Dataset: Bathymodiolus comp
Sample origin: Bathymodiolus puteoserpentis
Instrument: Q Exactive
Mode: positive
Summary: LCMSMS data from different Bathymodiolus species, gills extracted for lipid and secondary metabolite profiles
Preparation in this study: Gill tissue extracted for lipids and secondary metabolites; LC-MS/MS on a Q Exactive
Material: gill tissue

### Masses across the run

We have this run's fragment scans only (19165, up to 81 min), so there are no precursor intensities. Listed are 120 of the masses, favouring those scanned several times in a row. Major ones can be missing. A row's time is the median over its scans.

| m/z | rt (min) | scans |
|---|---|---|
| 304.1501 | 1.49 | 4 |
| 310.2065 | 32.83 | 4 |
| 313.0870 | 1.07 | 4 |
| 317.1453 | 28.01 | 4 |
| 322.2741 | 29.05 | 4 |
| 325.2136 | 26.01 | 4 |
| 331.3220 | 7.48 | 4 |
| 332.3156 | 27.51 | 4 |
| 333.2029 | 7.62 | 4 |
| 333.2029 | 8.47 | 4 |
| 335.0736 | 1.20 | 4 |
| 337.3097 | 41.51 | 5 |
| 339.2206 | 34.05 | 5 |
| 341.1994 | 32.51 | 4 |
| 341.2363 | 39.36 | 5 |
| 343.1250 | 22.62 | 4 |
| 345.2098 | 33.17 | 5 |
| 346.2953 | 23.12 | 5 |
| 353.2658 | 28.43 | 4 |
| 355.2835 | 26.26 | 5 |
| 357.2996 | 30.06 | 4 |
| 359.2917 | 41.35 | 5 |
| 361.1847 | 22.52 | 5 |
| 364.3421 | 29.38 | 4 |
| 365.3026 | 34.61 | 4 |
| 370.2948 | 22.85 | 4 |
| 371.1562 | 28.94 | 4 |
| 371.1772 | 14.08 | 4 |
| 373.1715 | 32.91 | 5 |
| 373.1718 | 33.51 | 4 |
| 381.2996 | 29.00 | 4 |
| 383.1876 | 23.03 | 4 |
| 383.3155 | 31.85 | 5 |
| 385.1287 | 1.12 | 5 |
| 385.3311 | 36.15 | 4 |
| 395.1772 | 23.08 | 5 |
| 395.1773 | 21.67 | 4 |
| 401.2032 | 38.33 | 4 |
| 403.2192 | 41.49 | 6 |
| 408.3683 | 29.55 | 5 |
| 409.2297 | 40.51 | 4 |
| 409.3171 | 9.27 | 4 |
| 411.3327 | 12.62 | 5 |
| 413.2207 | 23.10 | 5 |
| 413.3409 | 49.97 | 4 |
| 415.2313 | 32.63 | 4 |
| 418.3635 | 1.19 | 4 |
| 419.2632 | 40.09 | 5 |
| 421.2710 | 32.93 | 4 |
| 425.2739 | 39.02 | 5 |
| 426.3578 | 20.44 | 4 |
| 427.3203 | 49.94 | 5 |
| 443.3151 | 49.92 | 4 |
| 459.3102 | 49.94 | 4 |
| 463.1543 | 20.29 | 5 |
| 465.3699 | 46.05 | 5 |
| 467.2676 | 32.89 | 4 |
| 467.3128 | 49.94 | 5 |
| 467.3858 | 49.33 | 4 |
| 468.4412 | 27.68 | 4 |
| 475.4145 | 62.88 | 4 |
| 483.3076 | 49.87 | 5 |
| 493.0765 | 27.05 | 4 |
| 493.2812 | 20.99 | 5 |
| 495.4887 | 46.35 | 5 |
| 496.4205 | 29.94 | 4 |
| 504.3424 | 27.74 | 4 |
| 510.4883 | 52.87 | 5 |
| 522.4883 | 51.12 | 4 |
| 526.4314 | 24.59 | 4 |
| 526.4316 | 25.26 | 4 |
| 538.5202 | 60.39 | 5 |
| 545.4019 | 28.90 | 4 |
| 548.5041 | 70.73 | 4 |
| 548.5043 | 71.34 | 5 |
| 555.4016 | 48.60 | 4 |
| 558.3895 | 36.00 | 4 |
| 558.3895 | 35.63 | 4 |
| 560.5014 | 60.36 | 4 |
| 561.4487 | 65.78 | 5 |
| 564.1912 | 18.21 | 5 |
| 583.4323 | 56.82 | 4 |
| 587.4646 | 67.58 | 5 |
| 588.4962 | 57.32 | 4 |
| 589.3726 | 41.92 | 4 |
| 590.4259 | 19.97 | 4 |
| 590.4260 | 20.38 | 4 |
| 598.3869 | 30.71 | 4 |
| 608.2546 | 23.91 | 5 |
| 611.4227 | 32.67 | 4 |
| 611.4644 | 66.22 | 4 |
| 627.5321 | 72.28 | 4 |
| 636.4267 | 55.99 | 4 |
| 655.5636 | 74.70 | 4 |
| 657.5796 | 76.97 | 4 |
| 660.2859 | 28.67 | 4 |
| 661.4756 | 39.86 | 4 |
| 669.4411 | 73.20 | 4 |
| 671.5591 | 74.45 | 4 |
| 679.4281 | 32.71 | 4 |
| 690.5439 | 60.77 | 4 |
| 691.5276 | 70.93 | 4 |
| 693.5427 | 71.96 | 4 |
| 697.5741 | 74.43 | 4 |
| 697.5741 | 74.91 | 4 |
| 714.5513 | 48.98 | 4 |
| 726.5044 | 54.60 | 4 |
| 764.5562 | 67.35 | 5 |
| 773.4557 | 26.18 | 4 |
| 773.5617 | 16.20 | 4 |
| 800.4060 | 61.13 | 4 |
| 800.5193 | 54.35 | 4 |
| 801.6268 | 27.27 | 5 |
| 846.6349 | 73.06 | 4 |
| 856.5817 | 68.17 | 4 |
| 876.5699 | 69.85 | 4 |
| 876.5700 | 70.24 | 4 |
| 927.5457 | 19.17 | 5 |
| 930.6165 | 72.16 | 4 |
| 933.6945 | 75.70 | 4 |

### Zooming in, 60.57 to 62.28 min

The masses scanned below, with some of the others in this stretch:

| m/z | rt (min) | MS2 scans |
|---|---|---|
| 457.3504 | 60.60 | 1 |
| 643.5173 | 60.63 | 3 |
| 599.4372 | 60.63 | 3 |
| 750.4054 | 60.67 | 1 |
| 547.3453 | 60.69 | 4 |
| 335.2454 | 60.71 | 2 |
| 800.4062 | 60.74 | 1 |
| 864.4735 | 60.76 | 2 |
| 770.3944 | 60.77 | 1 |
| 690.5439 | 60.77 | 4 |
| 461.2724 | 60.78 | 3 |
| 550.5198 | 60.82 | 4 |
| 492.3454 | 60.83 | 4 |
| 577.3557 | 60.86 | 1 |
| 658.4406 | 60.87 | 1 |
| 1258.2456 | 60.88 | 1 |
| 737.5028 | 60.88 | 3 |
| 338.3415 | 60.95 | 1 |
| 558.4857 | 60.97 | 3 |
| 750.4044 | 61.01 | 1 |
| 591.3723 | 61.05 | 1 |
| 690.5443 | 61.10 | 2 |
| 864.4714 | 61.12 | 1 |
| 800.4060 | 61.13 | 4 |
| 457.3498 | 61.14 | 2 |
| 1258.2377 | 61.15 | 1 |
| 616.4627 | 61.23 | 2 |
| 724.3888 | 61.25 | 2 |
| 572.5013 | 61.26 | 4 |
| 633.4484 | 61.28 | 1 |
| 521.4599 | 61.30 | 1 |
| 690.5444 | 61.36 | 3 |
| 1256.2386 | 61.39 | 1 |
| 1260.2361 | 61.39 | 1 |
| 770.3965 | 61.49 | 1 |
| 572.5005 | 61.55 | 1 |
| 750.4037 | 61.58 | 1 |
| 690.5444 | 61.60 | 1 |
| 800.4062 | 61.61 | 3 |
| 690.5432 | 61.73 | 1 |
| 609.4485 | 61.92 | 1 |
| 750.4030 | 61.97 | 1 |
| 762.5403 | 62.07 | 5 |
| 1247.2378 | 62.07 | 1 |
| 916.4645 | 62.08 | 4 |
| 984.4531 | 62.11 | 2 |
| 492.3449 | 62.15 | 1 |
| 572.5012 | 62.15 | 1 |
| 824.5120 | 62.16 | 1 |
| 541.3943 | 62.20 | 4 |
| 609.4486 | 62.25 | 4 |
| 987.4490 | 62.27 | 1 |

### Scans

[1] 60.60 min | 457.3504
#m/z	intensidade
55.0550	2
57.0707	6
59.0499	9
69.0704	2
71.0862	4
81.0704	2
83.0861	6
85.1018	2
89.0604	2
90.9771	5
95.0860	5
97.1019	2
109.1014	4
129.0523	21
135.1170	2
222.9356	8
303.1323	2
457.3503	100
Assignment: Small ions: 135.1170 C10H15+, 109.1014 C8H13+, 97.1019 C7H13+, 95.0860 C7H11+, 89.0604 C4H9O2+, 85.1018 C6H13+, 83.0861 C6H11+, 81.0704 C6H9+, 71.0862 C5H11+, 69.0704 C5H9+.

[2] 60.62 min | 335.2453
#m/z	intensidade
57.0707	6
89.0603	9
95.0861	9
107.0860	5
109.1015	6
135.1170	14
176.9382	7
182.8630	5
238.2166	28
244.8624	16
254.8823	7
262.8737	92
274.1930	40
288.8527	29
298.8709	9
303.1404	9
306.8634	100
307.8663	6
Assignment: Small ions: 135.1170 C10H15+, 109.1015 C8H13+, 95.0861 C7H11+, 89.0603 C4H9O2+.

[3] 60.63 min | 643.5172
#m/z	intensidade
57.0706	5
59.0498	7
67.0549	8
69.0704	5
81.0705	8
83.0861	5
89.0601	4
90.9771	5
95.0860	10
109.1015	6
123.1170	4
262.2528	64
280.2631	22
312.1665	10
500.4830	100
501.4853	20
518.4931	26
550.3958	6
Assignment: Tentatively CCCCCCCCCC=CCCC=CC(O)C(COP(=O)(O)CCN)NC(=O)CCCCCCCCCCCCCCC or a related isomer (C36H71N2O5P, [M+H]+). Class: Sphingolipids.
Structure candidates for C36H71N2O5P [M+H]+, most likely first:
  CCCCCCCCCC=CCCC=CC(O)C(COP(=O)(O)CCN)NC(=O)CCCCCCCCCCCCCCC: 0.28
  not listed: 0.72
Peak formulas, by exact mass:
  57.0706 C4H9+
  59.0498 C3H7O+
  67.0549 C5H7+
  69.0704 C5H9+
  81.0705 C6H9+
  83.0861 C6H11+
  95.0860 C7H11+
  109.1015 C8H13+
  123.1170 C9H15+
  262.2528 C18H32N+
  500.4830 C34H62NO+
  518.4931 C34H64NO2+ (loss of C2H8NO3P)

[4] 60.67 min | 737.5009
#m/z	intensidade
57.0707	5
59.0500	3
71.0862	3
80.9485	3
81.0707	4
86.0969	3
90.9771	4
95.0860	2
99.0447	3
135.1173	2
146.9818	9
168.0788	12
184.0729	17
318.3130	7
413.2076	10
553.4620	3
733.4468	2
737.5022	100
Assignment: Small ions: 135.1173 C10H15+, 99.0447 C5H7O2+, 95.0860 C7H11+, 86.0969 C5H12N+, 71.0862 C5H11+.

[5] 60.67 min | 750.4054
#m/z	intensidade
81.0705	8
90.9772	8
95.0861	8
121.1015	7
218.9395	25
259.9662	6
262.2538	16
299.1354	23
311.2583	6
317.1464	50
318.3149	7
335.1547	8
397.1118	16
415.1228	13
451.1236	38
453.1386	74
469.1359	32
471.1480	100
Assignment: Small ions: 121.1015 C9H13+, 95.0861 C7H11+, 81.0705 C6H9+.

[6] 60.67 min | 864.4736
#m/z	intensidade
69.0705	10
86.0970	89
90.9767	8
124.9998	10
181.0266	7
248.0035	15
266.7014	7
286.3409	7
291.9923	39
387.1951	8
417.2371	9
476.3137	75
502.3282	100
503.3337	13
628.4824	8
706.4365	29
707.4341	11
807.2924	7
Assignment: Small ions: 86.0970 C5H12N+, 69.0705 C5H9+.

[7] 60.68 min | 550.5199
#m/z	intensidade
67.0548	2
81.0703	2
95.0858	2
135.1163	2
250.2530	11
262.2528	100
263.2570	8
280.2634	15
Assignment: Likely formula C35H67NO3 ([M+H]+, ion C35H68NO3+).
Peak formulas, by exact mass:
  250.2530 C17H32N+
  262.2528 C18H32N+
  280.2634 C18H34NO+

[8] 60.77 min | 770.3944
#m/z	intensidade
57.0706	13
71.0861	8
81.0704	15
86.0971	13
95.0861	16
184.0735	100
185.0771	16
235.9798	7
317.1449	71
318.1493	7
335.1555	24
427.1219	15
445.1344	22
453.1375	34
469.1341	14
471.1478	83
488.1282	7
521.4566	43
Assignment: Small ions: 95.0861 C7H11+, 86.0971 C5H12N+, 81.0704 C6H9+, 71.0861 C5H11+.

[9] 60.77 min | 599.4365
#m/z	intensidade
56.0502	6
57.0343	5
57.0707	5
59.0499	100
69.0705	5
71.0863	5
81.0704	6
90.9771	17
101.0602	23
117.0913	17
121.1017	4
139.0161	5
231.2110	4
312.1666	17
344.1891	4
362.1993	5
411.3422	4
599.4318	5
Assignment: Likely formula C30H62O11 ([M+H]+, ion C30H63O11+).
Structure candidates for C30H62O11 [M+H]+, most likely first:
  PPG (10), CC(O)COC(C)COC(C)COC(C)COC(C)COC(C)COC(C)COC(C)COC(C)COC(C)CO: 0.20
  not listed: 0.80
Peak formulas, by exact mass:
  57.0343 C3H5O+
  57.0707 C4H9+
  59.0499 C3H7O+
  69.0705 C5H9+
  71.0863 C5H11+
  81.0704 C6H9+
  101.0602 C5H9O2+
  117.0913 C6H13O2+
  121.1017 C9H13+
  231.2110 C17H27+
  599.4318 precursor

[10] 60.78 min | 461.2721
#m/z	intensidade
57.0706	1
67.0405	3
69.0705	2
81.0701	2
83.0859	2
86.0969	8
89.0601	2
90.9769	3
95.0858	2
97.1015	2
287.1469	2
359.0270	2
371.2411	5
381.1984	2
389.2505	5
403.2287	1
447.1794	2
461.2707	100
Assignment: Small ions: 97.1015 C7H13+, 95.0858 C7H11+, 89.0601 C4H9O2+, 86.0969 C5H12N+, 83.0859 C6H11+, 81.0701 C6H9+, 69.0705 C5H9+.

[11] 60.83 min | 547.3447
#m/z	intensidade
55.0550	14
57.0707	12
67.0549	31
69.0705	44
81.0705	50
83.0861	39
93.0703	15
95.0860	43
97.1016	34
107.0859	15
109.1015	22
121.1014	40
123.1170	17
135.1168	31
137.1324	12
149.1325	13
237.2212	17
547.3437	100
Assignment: Small ions: 149.1325 C11H17+, 137.1324 C10H17+, 135.1168 C10H15+, 123.1170 C9H15+, 121.1014 C9H13+, 109.1015 C8H13+, 107.0859 C8H11+, 97.1016 C7H13+, 95.0860 C7H11+, 93.0703 C7H9+, 83.0861 C6H11+, 81.0705 C6H9+, 69.0705 C5H9+, 67.0549 C5H7+. Formula candidates: C32H51O5S+, score 0.35.

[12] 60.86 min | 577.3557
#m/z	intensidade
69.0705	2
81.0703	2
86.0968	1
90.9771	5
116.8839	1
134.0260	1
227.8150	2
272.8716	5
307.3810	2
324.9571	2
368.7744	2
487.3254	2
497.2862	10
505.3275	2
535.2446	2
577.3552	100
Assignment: Small ions: 86.0968 C5H12N+, 81.0703 C6H9+, 69.0705 C5H9+.

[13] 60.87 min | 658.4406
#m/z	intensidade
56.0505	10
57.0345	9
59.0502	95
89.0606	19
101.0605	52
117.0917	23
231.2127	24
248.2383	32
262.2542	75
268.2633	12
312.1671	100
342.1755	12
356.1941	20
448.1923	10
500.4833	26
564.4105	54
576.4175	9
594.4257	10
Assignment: Small ions: 117.0917 C6H13O2+, 101.0605 C5H9O2+.

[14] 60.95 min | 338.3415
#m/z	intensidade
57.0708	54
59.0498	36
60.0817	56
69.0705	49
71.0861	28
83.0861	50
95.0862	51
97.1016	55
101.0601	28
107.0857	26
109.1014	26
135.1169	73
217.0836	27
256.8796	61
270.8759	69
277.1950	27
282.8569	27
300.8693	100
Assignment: Composition C22H44NO+; not identified further. May be an in-source fragment.
Peak formulas, by exact mass:
  57.0708 C4H9+
  59.0498 C3H7O+
  60.0817 C3H10N+
  69.0705 C5H9+
  71.0861 C5H11+
  83.0861 C6H11+
  95.0862 C7H11+
  97.1016 C7H13+
  107.0857 C8H11+
  109.1014 C8H13+
  135.1169 C10H15+

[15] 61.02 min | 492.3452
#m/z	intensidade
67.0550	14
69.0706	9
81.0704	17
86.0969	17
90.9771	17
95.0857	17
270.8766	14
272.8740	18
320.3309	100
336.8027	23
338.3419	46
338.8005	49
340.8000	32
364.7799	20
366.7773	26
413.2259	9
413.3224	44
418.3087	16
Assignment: Composition C25H51NO6P+; not identified further.

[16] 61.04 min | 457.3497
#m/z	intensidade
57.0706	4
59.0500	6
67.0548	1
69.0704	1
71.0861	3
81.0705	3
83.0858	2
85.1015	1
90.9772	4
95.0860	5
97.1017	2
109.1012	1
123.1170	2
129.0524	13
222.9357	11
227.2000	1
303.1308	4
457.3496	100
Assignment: Small ions: 123.1170 C9H15+, 109.1012 C8H13+, 97.1017 C7H13+, 95.0860 C7H11+, 85.1015 C6H13+, 83.0858 C6H11+, 81.0705 C6H9+, 71.0861 C5H11+, 69.0704 C5H9+, 67.0548 C5H7+.

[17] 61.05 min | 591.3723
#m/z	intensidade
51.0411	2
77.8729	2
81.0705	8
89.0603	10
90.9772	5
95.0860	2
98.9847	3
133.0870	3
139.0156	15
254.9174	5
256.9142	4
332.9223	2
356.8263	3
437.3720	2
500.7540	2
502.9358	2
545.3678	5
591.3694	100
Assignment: Losses from the precursor: CH2O2 to 545.3678. Small ions: 95.0860 C7H11+, 89.0603 C4H9O2+, 81.0705 C6H9+.

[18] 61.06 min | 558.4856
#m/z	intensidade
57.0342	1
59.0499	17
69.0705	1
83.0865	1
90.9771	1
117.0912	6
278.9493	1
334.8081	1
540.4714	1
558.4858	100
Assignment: Probably Cer 34:2;O2, C34H65NO3, as [M+Na]+. Another ion of the same compound would help confirm this.
Peak formulas, by exact mass:
  57.0342 C3H5O+
  59.0499 C3H7O+
  117.0912 C6H13O2+
  558.4858 precursor

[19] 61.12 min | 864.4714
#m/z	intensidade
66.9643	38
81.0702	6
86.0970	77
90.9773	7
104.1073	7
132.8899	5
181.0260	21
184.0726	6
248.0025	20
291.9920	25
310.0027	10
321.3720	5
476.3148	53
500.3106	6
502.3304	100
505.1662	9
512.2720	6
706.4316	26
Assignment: Small ions: 104.1073 C5H14NO+, 86.0970 C5H12N+, 81.0702 C6H9+.

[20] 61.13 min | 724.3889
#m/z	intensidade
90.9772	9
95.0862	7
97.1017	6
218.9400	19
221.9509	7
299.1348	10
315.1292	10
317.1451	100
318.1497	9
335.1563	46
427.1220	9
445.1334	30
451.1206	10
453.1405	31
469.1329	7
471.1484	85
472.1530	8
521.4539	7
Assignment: Small ions: 97.1017 C7H13+, 95.0862 C7H11+.

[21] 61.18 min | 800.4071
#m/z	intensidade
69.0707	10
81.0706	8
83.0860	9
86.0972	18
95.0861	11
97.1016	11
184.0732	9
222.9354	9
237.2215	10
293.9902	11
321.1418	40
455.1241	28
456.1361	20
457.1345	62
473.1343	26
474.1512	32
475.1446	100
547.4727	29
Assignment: Small ions: 97.1016 C7H13+, 95.0861 C7H11+, 86.0972 C5H12N+, 83.0860 C6H11+, 81.0706 C6H9+.

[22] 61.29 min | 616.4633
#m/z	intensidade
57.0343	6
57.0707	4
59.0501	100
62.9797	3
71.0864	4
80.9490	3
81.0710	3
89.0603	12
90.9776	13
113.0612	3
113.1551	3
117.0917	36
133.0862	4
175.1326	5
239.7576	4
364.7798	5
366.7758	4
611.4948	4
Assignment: Tentatively PPG (10), CC(O)COC(C)COC(C)COC(C)COC(C)COC(C)COC(C)COC(C)COC(C)COC(C)CO (C30H62O11, [M+NH4]+). Class: Organooxygen compounds. This scan alone may not settle the call.
Structure candidates for C30H62O11 [M+NH4]+, most likely first:
  PPG (10), CC(O)COC(C)COC(C)COC(C)COC(C)COC(C)COC(C)COC(C)COC(C)COC(C)CO: 0.56
  not listed: 0.44
Peak formulas, by exact mass:
  57.0343 C3H5O+
  59.0501 C3H7O+
  71.0864 C5H11+
  89.0603 C4H9O2+
  117.0917 C6H13O2+
  175.1326 C9H19O3+

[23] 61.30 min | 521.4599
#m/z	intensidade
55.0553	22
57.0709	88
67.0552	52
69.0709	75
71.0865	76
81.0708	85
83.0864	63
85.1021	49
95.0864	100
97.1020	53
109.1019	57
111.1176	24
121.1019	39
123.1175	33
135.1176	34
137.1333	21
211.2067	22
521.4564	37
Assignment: Small ions: 137.1333 C10H17+, 135.1176 C10H15+, 123.1175 C9H15+, 121.1019 C9H13+, 111.1176 C8H15+, 109.1019 C8H13+, 97.1020 C7H13+.

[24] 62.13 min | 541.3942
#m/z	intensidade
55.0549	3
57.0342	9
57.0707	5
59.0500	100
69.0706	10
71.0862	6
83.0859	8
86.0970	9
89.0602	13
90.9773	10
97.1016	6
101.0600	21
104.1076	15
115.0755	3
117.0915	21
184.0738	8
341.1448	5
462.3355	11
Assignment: Tentatively PPG (9), CC(O)COC(C)COC(C)COC(C)COC(C)COC(C)COC(C)COC(C)COC(C)CO (C27H56O10, [M+H]+).
Structure candidates for C27H56O10 [M+H]+, most likely first:
  PPG (9), CC(O)COC(C)COC(C)COC(C)COC(C)COC(C)COC(C)COC(C)COC(C)CO: 0.70
  not listed: 0.30
Peak formulas, by exact mass:
  57.0342 C3H5O+
  57.0707 C4H9+
  59.0500 C3H7O+
  69.0706 C5H9+
  71.0862 C5H11+
  83.0859 C6H11+
  89.0602 C4H9O2+
  97.1016 C7H13+
  101.0600 C5H9O2+
  117.0915 C6H13O2+

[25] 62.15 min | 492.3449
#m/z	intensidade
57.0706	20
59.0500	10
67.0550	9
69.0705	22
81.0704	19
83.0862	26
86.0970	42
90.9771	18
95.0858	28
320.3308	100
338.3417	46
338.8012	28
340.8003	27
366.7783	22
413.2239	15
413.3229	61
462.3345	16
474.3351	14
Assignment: Composition C25H51NO6P+; not identified further.

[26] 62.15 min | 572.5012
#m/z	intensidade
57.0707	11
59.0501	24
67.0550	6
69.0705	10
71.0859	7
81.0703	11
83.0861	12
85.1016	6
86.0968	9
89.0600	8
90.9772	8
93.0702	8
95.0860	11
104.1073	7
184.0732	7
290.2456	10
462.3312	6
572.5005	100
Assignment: Likely formula C35H67NO3 ([M+Na]+, ion C35H67NNaO3+).
Peak formulas, by exact mass:
  57.0707 C4H9+
  59.0501 C3H7O+
  67.0550 C5H7+
  69.0705 C5H9+
  71.0859 C5H11+
  81.0703 C6H9+
  83.0861 C6H11+
  85.1016 C6H13+
  86.0968 C5H12N+
  93.0702 C7H9+
  95.0860 C7H11+
  104.1073 C5H14NO+
  290.2456 C17H33NNaO+
  572.5005 precursor

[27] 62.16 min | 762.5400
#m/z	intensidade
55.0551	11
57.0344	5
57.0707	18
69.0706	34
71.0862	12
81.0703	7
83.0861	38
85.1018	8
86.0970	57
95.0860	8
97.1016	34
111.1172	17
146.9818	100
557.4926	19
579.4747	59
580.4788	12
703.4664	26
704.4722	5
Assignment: Likely formula C42H78NO7P ([M+Na]+, ion C42H78NNaO7P+).
Peak formulas, by exact mass:
  55.0551 C4H7+
  57.0344 C3H5O+
  57.0707 C4H9+
  69.0706 C5H9+
  71.0862 C5H11+
  81.0703 C6H9+
  83.0861 C6H11+
  85.1018 C6H13+
  86.0970 C5H12N+
  95.0860 C7H11+
  97.1016 C7H13+
  111.1172 C8H15+
  146.9818 C2H5NaO4P+
  557.4926 C35H66NaO3+

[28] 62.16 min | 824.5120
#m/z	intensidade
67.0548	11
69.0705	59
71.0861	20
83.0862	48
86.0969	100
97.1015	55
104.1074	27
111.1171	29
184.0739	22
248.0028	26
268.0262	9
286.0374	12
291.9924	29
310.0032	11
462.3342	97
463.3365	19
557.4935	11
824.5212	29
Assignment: Small ions: 111.1171 C8H15+, 104.1074 C5H14NO+, 97.1015 C7H13+, 86.0969 C5H12N+, 83.0862 C6H11+, 71.0861 C5H11+, 69.0705 C5H9+, 67.0548 C5H7+.

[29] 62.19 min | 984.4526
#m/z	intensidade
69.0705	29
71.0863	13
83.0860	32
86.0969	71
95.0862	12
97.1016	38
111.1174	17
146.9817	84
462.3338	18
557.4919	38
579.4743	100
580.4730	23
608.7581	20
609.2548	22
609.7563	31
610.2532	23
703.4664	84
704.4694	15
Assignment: Small ions: 111.1174 C8H15+, 97.1016 C7H13+, 95.0862 C7H11+, 86.0969 C5H12N+, 83.0860 C6H11+, 71.0863 C5H11+, 69.0705 C5H9+.

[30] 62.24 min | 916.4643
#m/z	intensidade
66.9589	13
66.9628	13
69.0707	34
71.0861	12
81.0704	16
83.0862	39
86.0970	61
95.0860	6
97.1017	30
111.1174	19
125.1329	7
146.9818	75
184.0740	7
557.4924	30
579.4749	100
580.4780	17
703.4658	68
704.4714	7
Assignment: Small ions: 125.1329 C9H17+, 111.1174 C8H15+, 97.1017 C7H13+, 95.0860 C7H11+, 86.0970 C5H12N+, 83.0862 C6H11+, 81.0704 C6H9+, 71.0861 C5H11+.

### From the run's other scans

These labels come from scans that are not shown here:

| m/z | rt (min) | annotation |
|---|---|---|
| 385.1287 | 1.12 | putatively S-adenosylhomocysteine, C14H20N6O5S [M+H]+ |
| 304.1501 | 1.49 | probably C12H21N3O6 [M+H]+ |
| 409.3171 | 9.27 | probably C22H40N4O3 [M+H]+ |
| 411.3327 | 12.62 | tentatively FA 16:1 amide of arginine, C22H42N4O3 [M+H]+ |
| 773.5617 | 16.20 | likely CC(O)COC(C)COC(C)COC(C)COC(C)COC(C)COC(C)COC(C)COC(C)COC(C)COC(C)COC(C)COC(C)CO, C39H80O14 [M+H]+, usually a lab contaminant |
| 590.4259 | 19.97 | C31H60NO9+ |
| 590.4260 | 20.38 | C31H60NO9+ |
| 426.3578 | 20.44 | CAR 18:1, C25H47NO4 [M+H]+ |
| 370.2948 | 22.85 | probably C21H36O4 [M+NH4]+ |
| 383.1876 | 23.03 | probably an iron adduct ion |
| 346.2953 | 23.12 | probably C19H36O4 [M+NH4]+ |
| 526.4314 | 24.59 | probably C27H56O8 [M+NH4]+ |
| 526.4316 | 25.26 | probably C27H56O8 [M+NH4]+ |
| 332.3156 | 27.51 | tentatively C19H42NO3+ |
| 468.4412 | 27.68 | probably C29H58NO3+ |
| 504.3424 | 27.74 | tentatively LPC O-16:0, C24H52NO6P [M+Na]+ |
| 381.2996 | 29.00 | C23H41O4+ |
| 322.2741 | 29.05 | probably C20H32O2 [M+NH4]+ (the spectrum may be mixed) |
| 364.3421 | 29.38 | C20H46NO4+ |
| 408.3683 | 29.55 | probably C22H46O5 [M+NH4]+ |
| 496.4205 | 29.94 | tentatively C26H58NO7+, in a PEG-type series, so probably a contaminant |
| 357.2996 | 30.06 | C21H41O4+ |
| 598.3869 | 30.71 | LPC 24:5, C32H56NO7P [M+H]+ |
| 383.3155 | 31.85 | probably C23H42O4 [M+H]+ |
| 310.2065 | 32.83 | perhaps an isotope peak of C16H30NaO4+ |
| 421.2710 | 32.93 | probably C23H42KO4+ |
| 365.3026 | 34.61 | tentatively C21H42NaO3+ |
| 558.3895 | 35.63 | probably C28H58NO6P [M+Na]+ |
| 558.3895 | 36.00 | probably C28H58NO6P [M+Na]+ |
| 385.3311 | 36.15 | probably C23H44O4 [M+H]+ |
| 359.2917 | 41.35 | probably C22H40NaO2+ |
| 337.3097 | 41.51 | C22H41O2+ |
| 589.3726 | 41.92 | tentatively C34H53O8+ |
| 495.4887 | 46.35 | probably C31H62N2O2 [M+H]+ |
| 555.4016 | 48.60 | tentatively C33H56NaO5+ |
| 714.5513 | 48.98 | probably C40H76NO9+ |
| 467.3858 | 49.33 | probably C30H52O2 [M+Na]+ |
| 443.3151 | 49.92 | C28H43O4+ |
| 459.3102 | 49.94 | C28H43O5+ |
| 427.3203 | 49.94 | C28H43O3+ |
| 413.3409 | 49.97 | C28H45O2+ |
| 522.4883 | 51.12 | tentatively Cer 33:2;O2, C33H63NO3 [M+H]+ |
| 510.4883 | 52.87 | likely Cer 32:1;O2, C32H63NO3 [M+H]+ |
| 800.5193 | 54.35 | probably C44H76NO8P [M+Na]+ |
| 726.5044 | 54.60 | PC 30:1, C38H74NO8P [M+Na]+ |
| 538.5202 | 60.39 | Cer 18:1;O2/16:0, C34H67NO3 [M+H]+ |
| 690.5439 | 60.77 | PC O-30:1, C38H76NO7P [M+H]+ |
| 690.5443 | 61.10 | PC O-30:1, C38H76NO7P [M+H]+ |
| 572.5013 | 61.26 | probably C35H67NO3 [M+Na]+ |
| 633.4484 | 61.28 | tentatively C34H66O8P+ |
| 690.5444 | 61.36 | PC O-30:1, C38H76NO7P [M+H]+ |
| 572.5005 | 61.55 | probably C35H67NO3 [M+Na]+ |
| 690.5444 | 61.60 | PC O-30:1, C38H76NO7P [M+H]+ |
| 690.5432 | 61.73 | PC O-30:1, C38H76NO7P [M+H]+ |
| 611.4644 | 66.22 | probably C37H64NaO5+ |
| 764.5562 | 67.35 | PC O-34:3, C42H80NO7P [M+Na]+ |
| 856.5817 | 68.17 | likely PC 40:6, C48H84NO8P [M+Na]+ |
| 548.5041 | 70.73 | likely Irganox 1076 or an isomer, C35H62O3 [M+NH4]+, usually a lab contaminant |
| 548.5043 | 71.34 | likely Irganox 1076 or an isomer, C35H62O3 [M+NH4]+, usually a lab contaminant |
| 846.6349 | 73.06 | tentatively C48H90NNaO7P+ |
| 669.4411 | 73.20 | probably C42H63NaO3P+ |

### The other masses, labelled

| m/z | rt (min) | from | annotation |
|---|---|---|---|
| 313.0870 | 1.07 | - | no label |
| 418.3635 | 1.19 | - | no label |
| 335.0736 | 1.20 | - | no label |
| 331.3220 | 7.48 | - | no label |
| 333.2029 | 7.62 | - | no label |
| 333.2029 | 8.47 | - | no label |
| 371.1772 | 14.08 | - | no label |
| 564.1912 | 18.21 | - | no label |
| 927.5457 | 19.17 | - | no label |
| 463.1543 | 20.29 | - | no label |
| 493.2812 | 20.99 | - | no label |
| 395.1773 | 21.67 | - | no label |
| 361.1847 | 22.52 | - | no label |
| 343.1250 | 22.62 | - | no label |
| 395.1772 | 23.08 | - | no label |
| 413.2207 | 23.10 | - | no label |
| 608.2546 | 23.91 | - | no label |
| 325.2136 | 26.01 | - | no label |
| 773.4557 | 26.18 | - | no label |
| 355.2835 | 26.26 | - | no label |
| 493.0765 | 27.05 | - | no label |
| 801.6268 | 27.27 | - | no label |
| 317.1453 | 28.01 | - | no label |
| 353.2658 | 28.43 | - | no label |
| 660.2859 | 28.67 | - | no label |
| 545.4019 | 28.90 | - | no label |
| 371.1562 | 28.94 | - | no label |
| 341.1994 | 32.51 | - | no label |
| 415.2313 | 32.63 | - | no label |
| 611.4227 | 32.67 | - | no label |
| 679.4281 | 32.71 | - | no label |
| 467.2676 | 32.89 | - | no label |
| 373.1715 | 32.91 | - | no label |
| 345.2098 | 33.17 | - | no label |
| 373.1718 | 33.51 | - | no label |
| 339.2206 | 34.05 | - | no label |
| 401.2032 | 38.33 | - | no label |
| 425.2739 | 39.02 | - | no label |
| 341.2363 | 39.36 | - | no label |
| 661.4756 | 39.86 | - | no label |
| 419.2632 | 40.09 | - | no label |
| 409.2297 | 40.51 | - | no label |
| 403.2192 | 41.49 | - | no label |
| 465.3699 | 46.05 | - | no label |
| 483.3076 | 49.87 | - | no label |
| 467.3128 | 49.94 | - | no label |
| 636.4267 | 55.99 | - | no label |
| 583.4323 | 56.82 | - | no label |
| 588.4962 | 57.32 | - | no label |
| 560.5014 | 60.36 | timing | probably [M+Na]+ of the molecule that gives 538.5202 (Cer 18:1;O2/16:0) |
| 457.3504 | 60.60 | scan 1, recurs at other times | no label (perhaps background, or a peak's tail) |
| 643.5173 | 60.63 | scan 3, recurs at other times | tentatively CCCCCCCCCC=CCCC=CC(O)C(COP(=O)(O)CCN)NC(=O)CCCCCCCCCCCCCCC or an isomer, C36H71N2O5P [M+H]+ (perhaps background, or a peak's tail) |
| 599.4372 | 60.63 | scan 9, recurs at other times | probably C30H62O11 [M+H]+ (perhaps background, or a peak's tail) |
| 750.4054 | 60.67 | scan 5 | no label |
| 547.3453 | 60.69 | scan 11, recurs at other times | no label (perhaps background, or a peak's tail) |
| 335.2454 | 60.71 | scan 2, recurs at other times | no label (perhaps background, or a peak's tail) |
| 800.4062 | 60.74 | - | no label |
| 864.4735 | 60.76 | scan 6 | no label |
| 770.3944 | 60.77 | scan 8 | no label |
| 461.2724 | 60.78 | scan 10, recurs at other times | no label (perhaps background, or a peak's tail) |
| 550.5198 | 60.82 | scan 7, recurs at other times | probably C35H67NO3 [M+H]+ (perhaps background, or a peak's tail) |
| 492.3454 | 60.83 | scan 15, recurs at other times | probably C25H51NO6P+ (perhaps background, or a peak's tail) |
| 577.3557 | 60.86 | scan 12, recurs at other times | no label (perhaps background, or a peak's tail) |
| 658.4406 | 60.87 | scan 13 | no label |
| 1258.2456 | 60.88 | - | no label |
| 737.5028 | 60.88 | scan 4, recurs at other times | no label (perhaps background, or a peak's tail) |
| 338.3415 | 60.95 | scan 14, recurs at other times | C22H44NO+ (perhaps background, or a peak's tail) |
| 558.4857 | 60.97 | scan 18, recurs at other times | likely Cer 34:2;O2, C34H65NO3 [M+Na]+ (perhaps background, or a peak's tail) |
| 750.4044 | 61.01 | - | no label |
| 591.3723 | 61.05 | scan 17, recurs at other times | no label (perhaps background, or a peak's tail) |
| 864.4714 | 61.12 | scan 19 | no label |
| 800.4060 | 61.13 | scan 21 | no label |
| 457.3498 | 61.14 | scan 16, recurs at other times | no label (perhaps background, or a peak's tail) |
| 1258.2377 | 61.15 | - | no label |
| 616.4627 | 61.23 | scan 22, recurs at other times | tentatively PPG (10), C30H62O11 [M+NH4]+, usually a lab contaminant (perhaps background, or a peak's tail) |
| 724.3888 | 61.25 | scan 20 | no label |
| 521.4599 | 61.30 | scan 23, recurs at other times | no label (perhaps background, or a peak's tail) |
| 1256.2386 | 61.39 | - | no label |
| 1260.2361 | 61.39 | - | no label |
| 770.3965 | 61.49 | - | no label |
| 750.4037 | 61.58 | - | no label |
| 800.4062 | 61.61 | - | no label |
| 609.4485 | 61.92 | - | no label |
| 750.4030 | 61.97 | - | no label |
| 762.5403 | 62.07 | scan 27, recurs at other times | probably C42H78NO7P [M+Na]+ (perhaps background, or a peak's tail) |
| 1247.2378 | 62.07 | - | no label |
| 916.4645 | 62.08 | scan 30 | no label |
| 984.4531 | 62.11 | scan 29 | no label |
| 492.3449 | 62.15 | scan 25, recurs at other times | probably C25H51NO6P+ (perhaps background, or a peak's tail) |
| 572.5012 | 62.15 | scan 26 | probably C35H67NO3 [M+Na]+ |
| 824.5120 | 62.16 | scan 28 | no label |
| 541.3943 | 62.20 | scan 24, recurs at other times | tentatively PPG (9), C27H56O10 [M+H]+, usually a lab contaminant (perhaps background, or a peak's tail) |
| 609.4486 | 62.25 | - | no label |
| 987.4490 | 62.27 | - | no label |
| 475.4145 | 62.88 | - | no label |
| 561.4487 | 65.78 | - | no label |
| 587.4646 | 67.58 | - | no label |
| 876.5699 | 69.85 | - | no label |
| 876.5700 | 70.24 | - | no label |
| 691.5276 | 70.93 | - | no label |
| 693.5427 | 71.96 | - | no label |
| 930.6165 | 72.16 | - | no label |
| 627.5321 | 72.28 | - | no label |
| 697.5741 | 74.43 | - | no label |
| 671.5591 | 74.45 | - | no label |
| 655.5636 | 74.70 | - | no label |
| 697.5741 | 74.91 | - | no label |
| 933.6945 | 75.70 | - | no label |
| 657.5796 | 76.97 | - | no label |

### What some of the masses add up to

- At 60.39 min, 2 masses probably come from one molecule, Cer 18:1;O2/16:0 (C34H67NO3): 538.5202 [M+H]+ and 560.5014 [M+Na]+.